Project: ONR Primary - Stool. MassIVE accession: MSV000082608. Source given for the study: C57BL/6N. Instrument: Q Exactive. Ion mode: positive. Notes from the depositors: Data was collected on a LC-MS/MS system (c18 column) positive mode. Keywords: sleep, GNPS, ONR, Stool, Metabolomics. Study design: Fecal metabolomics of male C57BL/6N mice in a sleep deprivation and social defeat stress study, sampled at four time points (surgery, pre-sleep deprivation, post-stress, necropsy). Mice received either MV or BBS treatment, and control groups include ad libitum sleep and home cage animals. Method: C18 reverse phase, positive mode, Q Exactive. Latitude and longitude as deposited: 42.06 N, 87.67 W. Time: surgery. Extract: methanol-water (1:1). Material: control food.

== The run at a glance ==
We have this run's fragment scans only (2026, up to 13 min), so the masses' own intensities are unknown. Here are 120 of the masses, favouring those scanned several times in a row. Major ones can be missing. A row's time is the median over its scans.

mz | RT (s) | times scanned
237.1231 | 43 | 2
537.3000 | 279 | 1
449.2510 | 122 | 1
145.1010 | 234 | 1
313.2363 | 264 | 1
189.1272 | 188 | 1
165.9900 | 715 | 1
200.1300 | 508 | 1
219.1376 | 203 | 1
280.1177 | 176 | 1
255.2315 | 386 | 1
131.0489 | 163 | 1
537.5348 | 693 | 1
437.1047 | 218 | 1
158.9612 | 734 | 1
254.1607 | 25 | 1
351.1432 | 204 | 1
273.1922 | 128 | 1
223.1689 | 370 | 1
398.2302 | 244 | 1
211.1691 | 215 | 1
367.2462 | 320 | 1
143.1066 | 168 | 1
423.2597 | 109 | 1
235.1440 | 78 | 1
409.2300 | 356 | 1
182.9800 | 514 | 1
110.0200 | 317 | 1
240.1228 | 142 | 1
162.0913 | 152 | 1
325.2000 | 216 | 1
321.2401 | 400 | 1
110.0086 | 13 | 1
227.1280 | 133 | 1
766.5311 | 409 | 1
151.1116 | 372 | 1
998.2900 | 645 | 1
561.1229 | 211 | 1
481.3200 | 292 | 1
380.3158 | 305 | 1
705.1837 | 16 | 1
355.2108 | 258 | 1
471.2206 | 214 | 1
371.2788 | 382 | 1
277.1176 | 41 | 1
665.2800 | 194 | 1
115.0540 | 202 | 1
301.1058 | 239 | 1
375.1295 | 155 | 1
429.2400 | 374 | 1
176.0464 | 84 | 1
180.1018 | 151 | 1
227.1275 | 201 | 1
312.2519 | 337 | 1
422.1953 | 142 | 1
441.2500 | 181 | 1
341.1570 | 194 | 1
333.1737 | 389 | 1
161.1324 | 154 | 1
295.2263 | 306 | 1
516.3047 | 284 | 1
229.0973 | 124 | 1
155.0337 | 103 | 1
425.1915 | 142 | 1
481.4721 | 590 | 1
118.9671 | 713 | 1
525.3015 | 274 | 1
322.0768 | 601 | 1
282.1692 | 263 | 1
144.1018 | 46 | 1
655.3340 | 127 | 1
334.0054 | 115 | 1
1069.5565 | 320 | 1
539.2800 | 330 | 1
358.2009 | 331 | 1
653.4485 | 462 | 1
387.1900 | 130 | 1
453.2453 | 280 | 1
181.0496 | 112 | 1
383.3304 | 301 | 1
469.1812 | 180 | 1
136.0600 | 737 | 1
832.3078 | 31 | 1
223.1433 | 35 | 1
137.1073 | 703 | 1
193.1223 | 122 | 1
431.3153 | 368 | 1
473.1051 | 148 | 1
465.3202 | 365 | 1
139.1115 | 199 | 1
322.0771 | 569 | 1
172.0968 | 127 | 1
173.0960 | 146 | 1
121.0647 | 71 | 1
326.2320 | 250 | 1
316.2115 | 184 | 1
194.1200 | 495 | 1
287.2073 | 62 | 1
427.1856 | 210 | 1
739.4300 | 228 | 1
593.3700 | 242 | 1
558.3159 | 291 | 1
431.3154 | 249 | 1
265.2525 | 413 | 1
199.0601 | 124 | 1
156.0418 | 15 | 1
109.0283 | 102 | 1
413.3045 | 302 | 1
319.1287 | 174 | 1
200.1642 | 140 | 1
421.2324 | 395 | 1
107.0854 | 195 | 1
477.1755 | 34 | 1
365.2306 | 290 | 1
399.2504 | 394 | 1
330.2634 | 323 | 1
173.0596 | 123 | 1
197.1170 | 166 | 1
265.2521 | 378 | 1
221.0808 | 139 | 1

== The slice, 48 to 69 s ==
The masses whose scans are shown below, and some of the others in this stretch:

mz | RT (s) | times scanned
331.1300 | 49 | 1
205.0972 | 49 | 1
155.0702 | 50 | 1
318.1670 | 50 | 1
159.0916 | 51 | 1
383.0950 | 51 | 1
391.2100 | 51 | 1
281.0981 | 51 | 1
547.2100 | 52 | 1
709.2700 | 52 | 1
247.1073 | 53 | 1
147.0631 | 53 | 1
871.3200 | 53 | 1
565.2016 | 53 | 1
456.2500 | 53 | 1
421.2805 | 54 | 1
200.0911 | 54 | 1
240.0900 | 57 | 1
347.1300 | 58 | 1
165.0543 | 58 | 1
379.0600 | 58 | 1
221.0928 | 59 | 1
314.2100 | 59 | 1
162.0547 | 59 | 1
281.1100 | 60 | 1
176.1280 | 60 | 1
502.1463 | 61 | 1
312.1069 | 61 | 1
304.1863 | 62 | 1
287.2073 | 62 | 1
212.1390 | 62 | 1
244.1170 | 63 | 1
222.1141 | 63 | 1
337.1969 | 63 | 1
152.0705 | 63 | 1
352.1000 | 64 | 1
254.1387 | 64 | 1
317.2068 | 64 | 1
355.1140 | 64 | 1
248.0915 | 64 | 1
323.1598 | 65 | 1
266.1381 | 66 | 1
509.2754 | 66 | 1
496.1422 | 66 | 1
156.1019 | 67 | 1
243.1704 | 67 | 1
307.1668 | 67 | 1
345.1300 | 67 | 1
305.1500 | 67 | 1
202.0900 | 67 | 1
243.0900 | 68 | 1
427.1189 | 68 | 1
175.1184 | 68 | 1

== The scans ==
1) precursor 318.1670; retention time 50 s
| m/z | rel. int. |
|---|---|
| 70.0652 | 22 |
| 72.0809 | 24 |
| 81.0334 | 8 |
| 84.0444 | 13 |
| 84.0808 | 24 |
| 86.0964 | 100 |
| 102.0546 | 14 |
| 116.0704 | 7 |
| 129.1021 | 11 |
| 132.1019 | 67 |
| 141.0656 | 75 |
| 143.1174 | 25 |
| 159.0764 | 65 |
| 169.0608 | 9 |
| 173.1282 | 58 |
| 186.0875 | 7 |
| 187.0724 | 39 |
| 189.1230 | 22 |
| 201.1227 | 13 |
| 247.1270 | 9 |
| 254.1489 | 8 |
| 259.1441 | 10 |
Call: C13H24N3O6+; most likely C13H23N3O6 as [M+H]+. No structure assigned. Estimated probability 0.96.
Peaks:
254.1489 C12H20N3O3+ loss of CH2O2 + H2O
201.1227 C9H17N2O3+
189.1230 C8H17N2O3+
186.0875 C7H12N3O3+
173.1282 C8H17N2O2+
169.0608 C7H9N2O3+
159.0764 C6H11N2O3+
143.1174 C7H15N2O+
141.0656 C6H9N2O2+
132.1019 C6H14NO2+
129.1021 C6H13N2O+
116.0704 C5H10NO2+
102.0546 C4H8NO2+
86.0964 C5H12N+
84.0808 C5H10N+
84.0444 C4H6NO+
81.0334 C5H5O+
72.0809 C4H10N+
70.0652 C4H8N+

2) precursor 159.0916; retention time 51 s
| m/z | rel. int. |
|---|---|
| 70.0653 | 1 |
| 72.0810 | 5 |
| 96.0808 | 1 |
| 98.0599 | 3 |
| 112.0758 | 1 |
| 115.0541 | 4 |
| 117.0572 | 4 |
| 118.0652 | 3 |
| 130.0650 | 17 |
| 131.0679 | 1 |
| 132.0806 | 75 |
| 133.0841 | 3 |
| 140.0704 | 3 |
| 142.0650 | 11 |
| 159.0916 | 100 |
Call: C10H11N2+; most likely C10H10N2 as [M+H]+. No structure assigned. Estimated probability 0.80.
Possible structures for C10H10N2 [M+H]+ (probability):
1,2,3,4-tetrahydropyrrolo[2,3-b]indole, c1ccc2c3c([nH]c2c1)NCC3: 0.15
not listed: 0.85
Peaks:
159.0916 C10H11N2+ (precursor)
142.0650 C10H8N+ loss of NH3
132.0806 C9H10N+ loss of HCN
130.0650 C9H8N+ loss of CH3N
115.0541 C9H7+ loss of CH4N2

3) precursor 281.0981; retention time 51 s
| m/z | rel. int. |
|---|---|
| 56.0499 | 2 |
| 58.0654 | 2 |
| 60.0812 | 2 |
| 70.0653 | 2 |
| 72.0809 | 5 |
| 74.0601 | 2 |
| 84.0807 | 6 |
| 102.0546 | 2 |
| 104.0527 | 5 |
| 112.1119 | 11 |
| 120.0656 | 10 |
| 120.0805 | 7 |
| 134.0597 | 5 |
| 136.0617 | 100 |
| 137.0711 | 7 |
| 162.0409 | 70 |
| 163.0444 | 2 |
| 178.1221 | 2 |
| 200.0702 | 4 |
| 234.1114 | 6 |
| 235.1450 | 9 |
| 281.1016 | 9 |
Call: C10H13N6O4+; most likely C10H12N6O4 as [M+H]+. No structure assigned. Estimated probability 0.95.
Possible structures for C10H12N6O4 [M+H]+ (probability):
3-hydroxy-2-(7H-purin-6-ylcarbamoylamino)butanoic acid, CC(O)C(NC(=O)Nc1ncnc2nc[nH]c12)C(=O)O: 0.37
not listed: 0.63
Peaks:
281.1016 C10H13N6O4+ (precursor)
162.0409 C6H4N5O+
137.0711 C7H9N2O+
136.0617 C5H6N5+
120.0656 C4H10NO3+
84.0807 C5H10N+
72.0809 C4H10N+

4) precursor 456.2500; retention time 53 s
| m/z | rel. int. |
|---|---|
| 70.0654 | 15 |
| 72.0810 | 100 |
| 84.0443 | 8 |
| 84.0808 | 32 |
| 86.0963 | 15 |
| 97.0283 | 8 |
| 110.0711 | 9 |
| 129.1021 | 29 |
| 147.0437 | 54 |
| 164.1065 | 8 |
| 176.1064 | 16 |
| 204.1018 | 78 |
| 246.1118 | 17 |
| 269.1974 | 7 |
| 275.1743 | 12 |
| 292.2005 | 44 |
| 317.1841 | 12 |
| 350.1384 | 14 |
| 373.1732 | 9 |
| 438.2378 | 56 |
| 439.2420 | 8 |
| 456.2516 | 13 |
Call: C25H34N3O5+; most likely C25H33N3O5 as [M+H]+. No structure assigned. Estimated probability 0.87.
Peaks:
456.2516 C25H34N3O5+ (precursor)
438.2378 C25H32N3O4+ loss of H2O
275.1743 C16H23N2O2+
246.1118 C14H16NO3+
204.1018 C12H14NO2+
176.1064 C11H14NO+
164.1065 C10H14NO+
147.0437 C9H7O2+
129.1021 C6H13N2O+
110.0711 C5H8N3+
97.0283 C5H5O2+
86.0963 C5H12N+
84.0808 C5H10N+
84.0443 C4H6NO+
72.0810 C4H10N+
70.0654 C4H8N+

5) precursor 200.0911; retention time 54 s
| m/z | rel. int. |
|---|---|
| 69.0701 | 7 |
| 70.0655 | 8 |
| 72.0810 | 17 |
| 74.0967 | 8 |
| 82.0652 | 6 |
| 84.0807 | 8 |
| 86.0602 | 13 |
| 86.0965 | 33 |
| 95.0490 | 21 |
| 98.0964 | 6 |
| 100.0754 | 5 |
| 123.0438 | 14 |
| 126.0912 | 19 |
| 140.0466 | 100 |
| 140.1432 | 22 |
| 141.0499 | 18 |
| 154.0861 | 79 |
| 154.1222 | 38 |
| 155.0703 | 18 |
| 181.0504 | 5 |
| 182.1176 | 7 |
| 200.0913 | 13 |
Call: Ion formula C9H14NO4+; adduct and structure open. Estimated probability 1.00.
Peaks:
200.0913 C9H14NO4+ (precursor)
155.0703 C8H11O3+ loss of CH3NO
154.0861 C8H12NO2+ loss of CH2O2
140.0466 C7H8O3+•
123.0438 C7H7O2+ loss of C2H7NO2
95.0490 C6H7O+
69.0701 C5H9+

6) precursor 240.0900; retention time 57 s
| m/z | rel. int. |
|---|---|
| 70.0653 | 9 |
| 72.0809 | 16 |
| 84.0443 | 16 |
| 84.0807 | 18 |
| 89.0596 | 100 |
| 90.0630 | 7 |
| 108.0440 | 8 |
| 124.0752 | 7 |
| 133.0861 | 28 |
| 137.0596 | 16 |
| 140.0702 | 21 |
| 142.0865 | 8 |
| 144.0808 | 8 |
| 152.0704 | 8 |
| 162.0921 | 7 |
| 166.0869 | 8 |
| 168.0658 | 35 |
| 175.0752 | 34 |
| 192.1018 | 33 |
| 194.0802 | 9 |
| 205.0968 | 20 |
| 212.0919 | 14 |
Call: Fragments with one fitting formula: 144.0808 C10H10N+, 133.0861 C6H13O3+, 124.0752 C7H10NO+, 108.0440 C6H6NO+, 89.0596 C4H9O2+, 84.0807 C5H10N+, 84.0443 C4H6NO+, 72.0809 C4H10N+, 70.0653 C4H8N+. Often a marker: 133.0861 (polyethylene glycol unit), 89.0596 (polyethylene glycol unit), 84.0807 (lysine or pipecolate immonium); isomers are possible. No confident formula. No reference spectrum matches.

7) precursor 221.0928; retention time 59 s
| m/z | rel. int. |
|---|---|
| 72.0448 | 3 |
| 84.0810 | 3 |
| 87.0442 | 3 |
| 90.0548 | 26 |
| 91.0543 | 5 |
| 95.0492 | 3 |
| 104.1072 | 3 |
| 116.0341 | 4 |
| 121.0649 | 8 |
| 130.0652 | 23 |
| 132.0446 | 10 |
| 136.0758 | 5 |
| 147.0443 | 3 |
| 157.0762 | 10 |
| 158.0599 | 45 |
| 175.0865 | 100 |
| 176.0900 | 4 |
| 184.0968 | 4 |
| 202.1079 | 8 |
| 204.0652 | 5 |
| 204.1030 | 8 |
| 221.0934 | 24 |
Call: C11H13N2O3+; most likely C11H12N2O3 as [M+H]+. No structure assigned. Estimated probability 0.92.
Possible structures for C11H12N2O3 [M+H]+ (probability):
Oxindolylalanine, NC(CC1C(=O)Nc2ccccc21)C(=O)O: 0.36
O=C(O)C1CC2c3ccccc3NOC2N1: 0.04
2-(3-amino-2-oxo-3,4-dihydro-1H-quinolin-4-yl)acetic acid, NC1C(=O)Nc2ccccc2C1CC(=O)O: 0.04
O=C(O)C1CC2(O)c3ccccc3NC2N1: 0.03
not listed: 0.53
Peaks:
221.0934 C11H13N2O3+ (precursor)
204.0652 C11H10NO3+ loss of NH3
175.0865 C10H11N2O+ loss of CH2O2
158.0599 C10H8NO+ loss of CH5NO2
157.0762 C10H9N2+ loss of CH2O2 + H2O
136.0758 C8H10NO+ loss of C3H3NO2
132.0446 C8H6NO+ loss of C3H7NO2
130.0652 C9H8N+ loss of C2H5NO3
121.0649 C8H9O+
116.0341 C4H6NO3+
91.0543 C7H7+
90.0548 C3H8NO2+

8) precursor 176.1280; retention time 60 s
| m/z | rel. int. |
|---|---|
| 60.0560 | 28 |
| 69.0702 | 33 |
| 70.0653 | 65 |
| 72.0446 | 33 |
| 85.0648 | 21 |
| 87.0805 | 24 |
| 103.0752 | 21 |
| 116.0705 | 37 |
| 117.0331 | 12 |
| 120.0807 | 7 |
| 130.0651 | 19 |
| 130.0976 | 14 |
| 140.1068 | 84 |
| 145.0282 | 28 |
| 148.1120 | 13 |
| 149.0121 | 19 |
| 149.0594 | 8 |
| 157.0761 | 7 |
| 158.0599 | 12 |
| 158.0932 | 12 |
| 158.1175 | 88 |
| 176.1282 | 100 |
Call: C8H18NO3+; most likely C8H17NO3 as [M+H]+. No structure assigned. Estimated probability 0.99.
Peaks:
176.1282 C8H18NO3+ (precursor)
158.1175 C8H16NO2+ loss of H2O
140.1068 C8H14NO+ loss of 2 H2O
116.0705 C5H10NO2+ loss of C3H8O
103.0752 C5H11O2+ loss of C3H7NO
87.0805 C5H11O+ loss of C3H7NO2
85.0648 C5H9O+ loss of C3H9NO2
72.0446 C3H6NO+
70.0653 C4H8N+
69.0702 C5H9+

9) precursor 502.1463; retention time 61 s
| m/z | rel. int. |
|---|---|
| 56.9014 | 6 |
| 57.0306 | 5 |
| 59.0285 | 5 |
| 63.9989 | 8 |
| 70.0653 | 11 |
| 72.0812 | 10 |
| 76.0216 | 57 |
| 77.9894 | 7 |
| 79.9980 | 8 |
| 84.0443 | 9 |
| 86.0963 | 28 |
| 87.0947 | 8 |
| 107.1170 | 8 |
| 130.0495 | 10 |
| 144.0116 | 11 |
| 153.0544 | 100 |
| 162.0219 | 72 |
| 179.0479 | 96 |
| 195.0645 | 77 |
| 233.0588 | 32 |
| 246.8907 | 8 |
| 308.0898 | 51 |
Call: C20H28N3O10S+; most likely C20H27N3O10S as [M+H]+. No structure assigned. Estimated probability 0.98. Likely class: Carboxylic acids and derivatives.
Peaks:
308.0898 C10H18N3O6S+
195.0645 C10H11O4+
179.0479 C5H11N2O3S+
162.0219 C5H8NO3S+
153.0544 C8H9O3+
144.0116 C5H6NO2S+
130.0495 C5H8NO3+
86.0963 C5H12N+
84.0443 C4H6NO+
76.0216 C2H6NS+
72.0812 C4H10N+
70.0653 C4H8N+

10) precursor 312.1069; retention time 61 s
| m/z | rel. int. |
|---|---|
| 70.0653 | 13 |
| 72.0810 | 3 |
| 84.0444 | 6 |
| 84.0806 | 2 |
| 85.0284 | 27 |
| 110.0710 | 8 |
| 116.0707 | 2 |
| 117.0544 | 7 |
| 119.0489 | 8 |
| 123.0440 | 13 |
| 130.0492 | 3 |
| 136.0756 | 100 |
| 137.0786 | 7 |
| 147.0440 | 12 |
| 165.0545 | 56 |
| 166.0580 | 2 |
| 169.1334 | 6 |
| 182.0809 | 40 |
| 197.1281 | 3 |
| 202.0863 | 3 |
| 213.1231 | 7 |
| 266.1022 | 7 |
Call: Level 3: related to the [M+H]+ ion of alpha-Glutamyl-Tyrosine, NC(CCC(=O)O)C(=O)NC(Cc1ccc(O)cc1)C(=O)O, with +O -HN (+0.9840 Da). Likely C14H17NO7, observed as [M+H]+. Treat the relationship as a lead only.
Peaks:
202.0863 C12H12NO2+
182.0809 C9H12NO3+
165.0545 C9H9O3+
147.0440 C9H7O2+
136.0756 C8H10NO+
130.0492 C5H8NO3+
123.0440 C7H7O2+
119.0489 C8H7O+
117.0544 C5H9O3+
116.0707 C5H10NO2+
85.0284 C4H5O2+
84.0806 C5H10N+
84.0444 C4H6NO+

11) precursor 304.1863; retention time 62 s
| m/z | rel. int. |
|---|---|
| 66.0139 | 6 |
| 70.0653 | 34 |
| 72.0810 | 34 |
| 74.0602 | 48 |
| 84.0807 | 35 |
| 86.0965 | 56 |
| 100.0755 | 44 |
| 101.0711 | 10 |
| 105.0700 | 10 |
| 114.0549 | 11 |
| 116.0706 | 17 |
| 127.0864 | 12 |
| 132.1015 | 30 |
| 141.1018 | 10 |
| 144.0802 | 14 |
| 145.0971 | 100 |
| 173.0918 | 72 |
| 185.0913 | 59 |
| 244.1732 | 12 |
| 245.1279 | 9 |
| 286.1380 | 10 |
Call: Best ion formula, uncertain: C13H26N3O5+. Estimated probability 0.55.
Possible structures for C13H25N3O5 [M+H]+ (probability):
Thr-Ala-Leu, CC(C)CC(NC(=O)C(C)NC(=O)C(N)C(C)O)C(=O)O: 0.13
Thr-Ala-Ile, CCC(C)C(NC(=O)C(C)NC(=O)C(N)C(C)O)C(=O)O: 0.05
Ala-Thr-Ile, CCC(C)C(NC(=O)C(NC(=O)C(C)N)C(C)O)C(=O)O: 0.04
Ala-Thr-Leu, CC(C)CC(NC(=O)C(NC(=O)C(C)N)C(C)O)C(=O)O: 0.04
not listed: 0.74
Peaks:
185.0913 C8H13N2O3+
173.0918 C7H13N2O3+
145.0971 C6H13N2O2+
144.0802 C10H10N+
141.1018 C7H13N2O+
132.1015 C6H14NO2+
127.0864 C6H11N2O+
116.0706 C5H10NO2+
114.0549 C5H8NO2+
105.0700 C8H9+
101.0711 C4H9N2O+
100.0755 C5H10NO+
86.0965 C5H12N+
84.0807 C5H10N+
74.0602 C3H8NO+
72.0810 C4H10N+
70.0653 C4H8N+

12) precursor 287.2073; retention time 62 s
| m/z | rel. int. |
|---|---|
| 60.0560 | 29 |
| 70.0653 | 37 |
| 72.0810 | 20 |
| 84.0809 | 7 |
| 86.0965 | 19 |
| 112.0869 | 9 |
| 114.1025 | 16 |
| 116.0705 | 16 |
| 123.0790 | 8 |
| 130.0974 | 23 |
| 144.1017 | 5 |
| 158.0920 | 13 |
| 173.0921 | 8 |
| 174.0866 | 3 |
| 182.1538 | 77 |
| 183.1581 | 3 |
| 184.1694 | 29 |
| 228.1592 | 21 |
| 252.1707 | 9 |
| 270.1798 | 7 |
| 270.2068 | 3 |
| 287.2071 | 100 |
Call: C13H27N4O3+; most likely C13H26N4O3 as [M+H]+. No structure assigned. Estimated probability 0.96. Likely class: Carboxylic acids and derivatives.
Peaks:
287.2071 C13H27N4O3+ (precursor)
252.1707 C13H22N3O2+ loss of H2O + NH3
228.1592 C12H22NO3+ loss of CH5N3
184.1694 C11H22NO+
182.1538 C11H20NO+
174.0866 C6H12N3O3+
173.0921 C7H13N2O3+
158.0920 C6H12N3O2+
144.1017 C7H14NO2+
130.0974 C5H12N3O+
123.0790 C6H9N3+•
116.0705 C5H10NO2+
114.1025 C5H12N3+
112.0869 C5H10N3+
86.0965 C5H12N+
84.0809 C5H10N+
72.0810 C4H10N+
70.0653 C4H8N+

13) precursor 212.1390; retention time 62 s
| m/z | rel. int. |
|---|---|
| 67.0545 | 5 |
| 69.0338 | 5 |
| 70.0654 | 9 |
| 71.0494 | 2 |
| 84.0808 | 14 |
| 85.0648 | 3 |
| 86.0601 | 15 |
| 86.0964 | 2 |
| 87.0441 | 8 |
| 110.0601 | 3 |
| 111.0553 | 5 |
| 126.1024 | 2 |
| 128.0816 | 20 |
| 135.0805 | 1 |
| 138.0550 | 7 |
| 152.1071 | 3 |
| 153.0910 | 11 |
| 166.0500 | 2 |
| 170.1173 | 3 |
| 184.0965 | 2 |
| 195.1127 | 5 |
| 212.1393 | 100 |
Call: Ion formula C10H18N3O2+; adduct and structure open. Estimated probability 0.99.
Peaks:
212.1393 C10H18N3O2+ (precursor)
195.1127 C10H15N2O2+ loss of NH3
170.1173 C9H16NO2+ loss of CH2N2
153.0910 C9H13O2+ loss of CH5N3
152.1071 C9H14NO+ loss of CH4N2O
138.0550 C7H8NO2+ loss of C3H10N2
135.0805 C9H11O+ loss of CH7N3O
128.0816 C5H10N3O+ loss of C5H8O
126.1024 C6H12N3+ loss of C4H6O2
111.0553 C5H7N2O+
110.0601 C6H8NO+
87.0441 C4H7O2+
86.0964 C5H12N+
86.0601 C4H8NO+
85.0648 C5H9O+
84.0808 C5H10N+
71.0494 C4H7O+
70.0654 C4H8N+
69.0338 C4H5O+
67.0545 C5H7+

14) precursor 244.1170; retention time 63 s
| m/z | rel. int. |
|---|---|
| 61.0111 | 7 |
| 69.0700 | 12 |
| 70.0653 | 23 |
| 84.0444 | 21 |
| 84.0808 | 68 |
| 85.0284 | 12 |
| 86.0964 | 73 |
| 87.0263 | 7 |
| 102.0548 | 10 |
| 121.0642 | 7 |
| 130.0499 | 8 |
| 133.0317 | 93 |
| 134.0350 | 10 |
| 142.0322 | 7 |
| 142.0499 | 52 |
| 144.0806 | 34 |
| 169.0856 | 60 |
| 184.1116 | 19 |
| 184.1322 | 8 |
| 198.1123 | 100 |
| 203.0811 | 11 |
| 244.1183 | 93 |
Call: Best ion formula, uncertain: C11H18NO5+. Estimated probability 0.67. Likely class: Carboxylic acids and derivatives.
Peaks:
244.1183 C11H18NO5+ (precursor)
198.1123 C10H16NO3+ loss of CH2O2
169.0856 C9H13O3+ loss of C2H5NO2
144.0806 C10H10N+
142.0499 C6H8NO3+
130.0499 C5H8NO3+
121.0642 C8H9O+
102.0548 C4H8NO2+
86.0964 C5H12N+
85.0284 C4H5O2+
84.0808 C5H10N+
84.0444 C4H6NO+
70.0653 C4H8N+
69.0700 C5H9+

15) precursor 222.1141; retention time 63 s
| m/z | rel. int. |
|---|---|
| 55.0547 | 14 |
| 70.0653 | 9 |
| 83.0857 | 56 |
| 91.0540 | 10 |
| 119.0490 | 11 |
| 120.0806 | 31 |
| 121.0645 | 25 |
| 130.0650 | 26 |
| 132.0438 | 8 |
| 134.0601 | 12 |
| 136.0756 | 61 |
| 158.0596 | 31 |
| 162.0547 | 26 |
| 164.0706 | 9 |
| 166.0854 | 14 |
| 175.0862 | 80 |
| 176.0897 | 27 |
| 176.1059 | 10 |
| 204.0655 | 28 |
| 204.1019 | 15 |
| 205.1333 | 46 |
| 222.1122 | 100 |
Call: C12H16NO3+; most likely C12H15NO3 as [M+H]+. No structure assigned. Estimated probability 0.82.
Peaks:
222.1122 C12H16NO3+ (precursor)
204.1019 C12H14NO2+ loss of H2O
176.1059 C11H14NO+ loss of CH2O2
166.0854 C9H12NO2+ loss of C3H4O
164.0706 C9H10NO2+ loss of C3H6O
162.0547 C9H8NO2+ loss of C3H8O
158.0596 C10H8NO+
136.0756 C8H10NO+ loss of C4H6O2
134.0601 C8H8NO+ loss of C4H8O2
132.0438 C8H6NO+ loss of C4H10O2
130.0650 C9H8N+ loss of C3H8O3
121.0645 C8H9O+
120.0806 C8H10N+
119.0490 C8H7O+
91.0540 C7H7+
83.0857 C6H11+
70.0653 C4H8N+
55.0547 C4H7+

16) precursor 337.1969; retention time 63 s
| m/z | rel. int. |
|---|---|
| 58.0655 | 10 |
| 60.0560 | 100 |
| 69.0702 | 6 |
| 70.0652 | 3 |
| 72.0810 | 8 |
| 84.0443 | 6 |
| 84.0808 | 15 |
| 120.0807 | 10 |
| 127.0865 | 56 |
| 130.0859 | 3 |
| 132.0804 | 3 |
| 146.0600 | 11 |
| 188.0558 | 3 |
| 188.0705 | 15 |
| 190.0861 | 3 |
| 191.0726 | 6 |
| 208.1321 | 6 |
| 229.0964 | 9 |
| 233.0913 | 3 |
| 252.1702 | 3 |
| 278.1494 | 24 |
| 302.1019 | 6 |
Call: Fragments with one fitting formula: 127.0865 C6H11N2O+, 120.0807 C8H10N+, 84.0808 C5H10N+, 84.0443 C4H6NO+, 72.0810 C4H10N+, 69.0702 C5H9+, 58.0655 C3H8N+. Often a marker: 84.0808 (lysine or pipecolate immonium); isomers are possible. No confident formula. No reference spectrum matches.

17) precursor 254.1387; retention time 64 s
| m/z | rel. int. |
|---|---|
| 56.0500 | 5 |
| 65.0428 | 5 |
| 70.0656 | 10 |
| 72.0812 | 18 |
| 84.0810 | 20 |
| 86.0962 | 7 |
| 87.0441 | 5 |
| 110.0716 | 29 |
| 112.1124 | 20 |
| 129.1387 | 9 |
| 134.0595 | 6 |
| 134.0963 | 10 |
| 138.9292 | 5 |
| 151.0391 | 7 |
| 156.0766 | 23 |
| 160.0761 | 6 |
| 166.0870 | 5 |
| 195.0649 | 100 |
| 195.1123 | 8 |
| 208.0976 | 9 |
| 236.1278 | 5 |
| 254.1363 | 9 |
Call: C13H20NO4+; most likely C13H19NO4 as [M+H]+. No structure assigned. A better scan would help confirm this. Estimated probability 0.78.
Peaks:
254.1363 C13H20NO4+ (precursor)
236.1278 C13H18NO3+ loss of H2O
208.0976 C11H14NO3+ loss of C2H6O
195.0649 C10H11O4+ loss of C3H9N
166.0870 C9H12NO2+ loss of C4H8O2
160.0761 C10H10NO+
151.0391 C8H7O3+
134.0963 C9H12N+
134.0595 C8H8NO+
112.1124 C7H14N+
87.0441 C4H7O2+
86.0962 C5H12N+
84.0810 C5H10N+
72.0812 C4H10N+
70.0656 C4H8N+
56.0500 C3H6N+

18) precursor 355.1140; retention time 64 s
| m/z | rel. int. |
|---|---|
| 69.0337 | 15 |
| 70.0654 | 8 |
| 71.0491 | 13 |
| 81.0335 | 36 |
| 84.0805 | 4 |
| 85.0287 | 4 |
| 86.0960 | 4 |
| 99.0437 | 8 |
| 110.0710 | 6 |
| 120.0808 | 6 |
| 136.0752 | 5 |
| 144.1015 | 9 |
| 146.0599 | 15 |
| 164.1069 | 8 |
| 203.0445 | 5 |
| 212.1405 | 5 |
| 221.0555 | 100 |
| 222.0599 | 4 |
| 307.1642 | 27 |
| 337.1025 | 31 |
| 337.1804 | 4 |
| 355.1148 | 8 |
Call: C15H19N2O8+; most likely C15H18N2O8 as [M+H]+. No structure assigned. Estimated probability 0.92.
Peaks:
355.1148 C15H19N2O8+ (precursor)
337.1025 C15H17N2O7+ loss of H2O
221.0555 C10H9N2O4+
203.0445 C10H7N2O3+
164.1069 C10H14NO+
146.0599 C9H8NO+
144.1015 C7H14NO2+
136.0752 C8H10NO+
120.0808 C8H10N+
99.0437 C5H7O2+
86.0960 C5H12N+
84.0805 C5H10N+
81.0335 C5H5O+
71.0491 C4H7O+
70.0654 C4H8N+
69.0337 C4H5O+

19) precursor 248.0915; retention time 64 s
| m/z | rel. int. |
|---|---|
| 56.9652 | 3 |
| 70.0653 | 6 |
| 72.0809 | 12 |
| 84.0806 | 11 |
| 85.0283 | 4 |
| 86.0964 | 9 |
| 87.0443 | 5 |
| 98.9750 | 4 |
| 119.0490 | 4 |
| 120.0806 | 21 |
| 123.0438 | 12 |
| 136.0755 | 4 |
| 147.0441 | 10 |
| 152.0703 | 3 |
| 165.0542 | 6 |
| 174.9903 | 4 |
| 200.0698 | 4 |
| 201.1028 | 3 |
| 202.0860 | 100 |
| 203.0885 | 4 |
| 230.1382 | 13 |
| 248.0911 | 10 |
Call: C13H14NO4+; most likely C13H13NO4 as [M+H]+. No structure assigned. Estimated probability 0.82.
Possible structures for C13H13NO4 [M+H]+ (probability):
2-(but-2-ynoylamino)-3-(4-hydroxyphenyl)propanoic acid, CC#CC(=O)NC(Cc1ccc(O)cc1)C(=O)O: 0.22
not listed: 0.78
Peaks:
248.0911 C13H14NO4+ (precursor)
202.0860 C12H12NO2+ loss of CH2O2
200.0698 C12H10NO2+ loss of CH4O2
165.0542 C9H9O3+ loss of C4H5NO
147.0441 C9H7O2+
136.0755 C8H10NO+
123.0438 C7H7O2+
120.0806 C8H10N+
119.0490 C8H7O+
87.0443 C4H7O2+
84.0806 C5H10N+
70.0653 C4H8N+

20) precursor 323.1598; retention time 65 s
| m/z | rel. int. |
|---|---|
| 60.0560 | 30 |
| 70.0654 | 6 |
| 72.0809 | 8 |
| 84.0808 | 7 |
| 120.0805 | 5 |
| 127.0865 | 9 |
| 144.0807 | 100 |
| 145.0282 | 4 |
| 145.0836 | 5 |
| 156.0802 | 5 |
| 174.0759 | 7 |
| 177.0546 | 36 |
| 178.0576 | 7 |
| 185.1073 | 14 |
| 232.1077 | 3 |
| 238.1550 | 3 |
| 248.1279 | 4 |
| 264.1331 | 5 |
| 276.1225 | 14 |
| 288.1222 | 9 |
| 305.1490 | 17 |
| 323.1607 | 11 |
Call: C16H23N2O5+; most likely C16H22N2O5 as [M+H]+. No structure assigned. Estimated probability 0.94.
Peaks:
323.1607 C16H23N2O5+ (precursor)
305.1490 C16H21N2O4+ loss of H2O
288.1222 C16H18NO4+ loss of H2O + NH3
276.1225 C15H18NO4+ loss of CH5NO
248.1279 C14H18NO3+ loss of C2H5NO2
185.1073 C12H13N2+
177.0546 C10H9O3+
174.0759 C7H12NO4+
156.0802 C11H10N+
145.0282 C9H5O2+
144.0807 C10H10N+
127.0865 C6H11N2O+
120.0805 C8H10N+
84.0808 C5H10N+
72.0809 C4H10N+
70.0654 C4H8N+

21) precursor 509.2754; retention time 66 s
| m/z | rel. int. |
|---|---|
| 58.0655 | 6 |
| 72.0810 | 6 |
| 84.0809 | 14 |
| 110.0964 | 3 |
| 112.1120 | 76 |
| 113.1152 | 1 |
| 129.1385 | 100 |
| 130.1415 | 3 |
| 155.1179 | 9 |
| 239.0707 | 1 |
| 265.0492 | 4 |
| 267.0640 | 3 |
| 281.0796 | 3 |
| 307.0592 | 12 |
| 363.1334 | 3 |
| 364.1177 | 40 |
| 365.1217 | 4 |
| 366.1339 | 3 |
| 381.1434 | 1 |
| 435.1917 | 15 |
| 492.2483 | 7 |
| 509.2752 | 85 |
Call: C28H37N4O5+; most likely C28H36N4O5 as [M+H]+. No structure assigned. Estimated probability 0.98.
Peaks:
509.2752 C28H37N4O5+ (precursor)
492.2483 C28H34N3O5+ loss of NH3
435.1917 C25H27N2O5+ loss of C3H10N2
364.1177 C21H18NO5+
307.0592 C18H11O5+
155.1179 C8H15N2O+
129.1385 C7H17N2+
112.1120 C7H14N+
84.0809 C5H10N+
72.0810 C4H10N+
58.0655 C3H8N+

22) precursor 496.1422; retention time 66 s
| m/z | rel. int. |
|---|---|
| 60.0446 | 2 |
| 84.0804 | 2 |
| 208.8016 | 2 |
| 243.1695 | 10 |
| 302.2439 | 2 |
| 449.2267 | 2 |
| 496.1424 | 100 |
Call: Fragments with one fitting formula: 84.0804 C5H10N+, 60.0446 C2H6NO+. Often a marker: 84.0804 (lysine or pipecolate immonium); isomers are possible. No confident formula. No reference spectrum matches.

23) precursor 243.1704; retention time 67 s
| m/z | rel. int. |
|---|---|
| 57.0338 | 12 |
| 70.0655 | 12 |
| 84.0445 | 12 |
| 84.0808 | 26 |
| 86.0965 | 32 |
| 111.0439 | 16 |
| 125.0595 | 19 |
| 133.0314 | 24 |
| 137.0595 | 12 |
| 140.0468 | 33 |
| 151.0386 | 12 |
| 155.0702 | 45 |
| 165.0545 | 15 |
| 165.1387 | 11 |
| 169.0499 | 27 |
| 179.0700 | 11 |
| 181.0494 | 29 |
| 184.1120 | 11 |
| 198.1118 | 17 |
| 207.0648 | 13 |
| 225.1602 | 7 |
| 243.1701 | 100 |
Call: Best ion formula, uncertain: C12H23N2O3+. Estimated probability 0.66.
Peaks:
243.1701 C12H23N2O3+ (precursor)
225.1602 C12H21N2O2+ loss of H2O
198.1118 C10H16NO3+ loss of C2H7N
165.1387 C10H17N2+ loss of C2H6O3
155.0702 C8H11O3+ loss of C4H12N2
140.0468 C7H8O3+•
125.0595 C7H9O2+
111.0439 C6H7O2+
86.0965 C5H12N+
84.0808 C5H10N+
84.0445 C4H6NO+
70.0655 C4H8N+
57.0338 C3H5O+

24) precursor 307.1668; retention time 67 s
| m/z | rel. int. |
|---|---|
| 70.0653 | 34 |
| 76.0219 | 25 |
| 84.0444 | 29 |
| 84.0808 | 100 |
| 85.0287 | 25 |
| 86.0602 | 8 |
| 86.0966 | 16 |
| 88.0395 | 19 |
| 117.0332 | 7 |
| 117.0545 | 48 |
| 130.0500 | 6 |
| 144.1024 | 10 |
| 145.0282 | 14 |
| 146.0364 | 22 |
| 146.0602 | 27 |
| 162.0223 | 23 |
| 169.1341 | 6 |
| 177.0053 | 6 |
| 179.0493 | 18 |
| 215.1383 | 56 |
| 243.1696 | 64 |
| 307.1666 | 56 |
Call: Fragments with one fitting formula: 169.1341 C9H17N2O+, 144.1024 C7H14NO2+, 130.0500 C5H8NO3+, 117.0545 C5H9O3+, 88.0395 C3H6NO2+, 86.0966 C5H12N+, 86.0602 C4H8NO+, 85.0287 C4H5O2+, 84.0808 C5H10N+, 84.0444 C4H6NO+, 70.0653 C4H8N+. Often a marker: 86.0966 (leucine or isoleucine immonium), 84.0808 (lysine or pipecolate immonium), 84.0444 (glutamate or glutamine fragment); isomers are possible. No confident formula. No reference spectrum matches.

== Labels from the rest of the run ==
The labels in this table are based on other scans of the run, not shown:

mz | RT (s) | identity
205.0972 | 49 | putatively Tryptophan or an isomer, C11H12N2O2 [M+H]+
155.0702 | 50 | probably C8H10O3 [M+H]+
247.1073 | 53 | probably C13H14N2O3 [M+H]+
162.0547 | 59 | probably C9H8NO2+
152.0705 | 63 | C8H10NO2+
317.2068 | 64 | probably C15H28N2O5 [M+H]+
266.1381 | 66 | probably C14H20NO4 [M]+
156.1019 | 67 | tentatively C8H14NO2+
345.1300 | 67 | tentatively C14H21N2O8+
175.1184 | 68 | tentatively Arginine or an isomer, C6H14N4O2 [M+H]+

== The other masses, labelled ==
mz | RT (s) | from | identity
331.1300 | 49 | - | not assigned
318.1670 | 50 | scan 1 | probably C13H23N3O6 [M+H]+
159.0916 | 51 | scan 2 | probably C10H10N2 [M+H]+
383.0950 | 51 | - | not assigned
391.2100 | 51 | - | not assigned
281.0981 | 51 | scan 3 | probably C10H12N6O4 [M+H]+
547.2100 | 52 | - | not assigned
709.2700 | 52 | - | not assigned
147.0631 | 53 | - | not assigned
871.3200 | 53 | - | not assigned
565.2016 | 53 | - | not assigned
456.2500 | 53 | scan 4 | probably C25H33N3O5 [M+H]+
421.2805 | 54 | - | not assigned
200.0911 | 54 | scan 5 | C9H14NO4+
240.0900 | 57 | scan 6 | not assigned
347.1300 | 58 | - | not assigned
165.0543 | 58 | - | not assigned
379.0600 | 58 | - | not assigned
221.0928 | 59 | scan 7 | probably C11H12N2O3 [M+H]+
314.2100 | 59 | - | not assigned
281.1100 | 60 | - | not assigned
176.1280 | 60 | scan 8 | probably C8H17NO3 [M+H]+
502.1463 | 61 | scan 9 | probably C20H27N3O10S [M+H]+
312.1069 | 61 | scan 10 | probably C14H17NO7 [M+H]+
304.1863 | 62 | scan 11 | tentatively C13H26N3O5+
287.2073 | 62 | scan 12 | probably C13H26N4O3 [M+H]+
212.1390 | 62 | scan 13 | C10H18N3O2+
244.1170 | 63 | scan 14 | tentatively C11H18NO5+
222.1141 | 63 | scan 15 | probably C12H15NO3 [M+H]+
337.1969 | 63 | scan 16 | not assigned
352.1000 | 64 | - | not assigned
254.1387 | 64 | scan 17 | probably C13H19NO4 [M+H]+
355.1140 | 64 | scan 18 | probably C15H18N2O8 [M+H]+
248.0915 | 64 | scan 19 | probably C13H13NO4 [M+H]+
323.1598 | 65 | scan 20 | probably C16H22N2O5 [M+H]+
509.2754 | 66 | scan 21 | probably C28H36N4O5 [M+H]+
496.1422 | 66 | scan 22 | not assigned
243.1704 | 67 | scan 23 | tentatively C12H23N2O3+
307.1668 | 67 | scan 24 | not assigned
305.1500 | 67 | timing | probably [M+H-H2O]+ of the molecule that gives 323.1598 (C16H22N2O5)
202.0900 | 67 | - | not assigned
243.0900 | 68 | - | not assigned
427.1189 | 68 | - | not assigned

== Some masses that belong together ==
- At 65 s, 2 masses probably come from one molecule, C16H22N2O5: 323.1598 [M+H]+ and 305.1500 [M+H-H2O]+.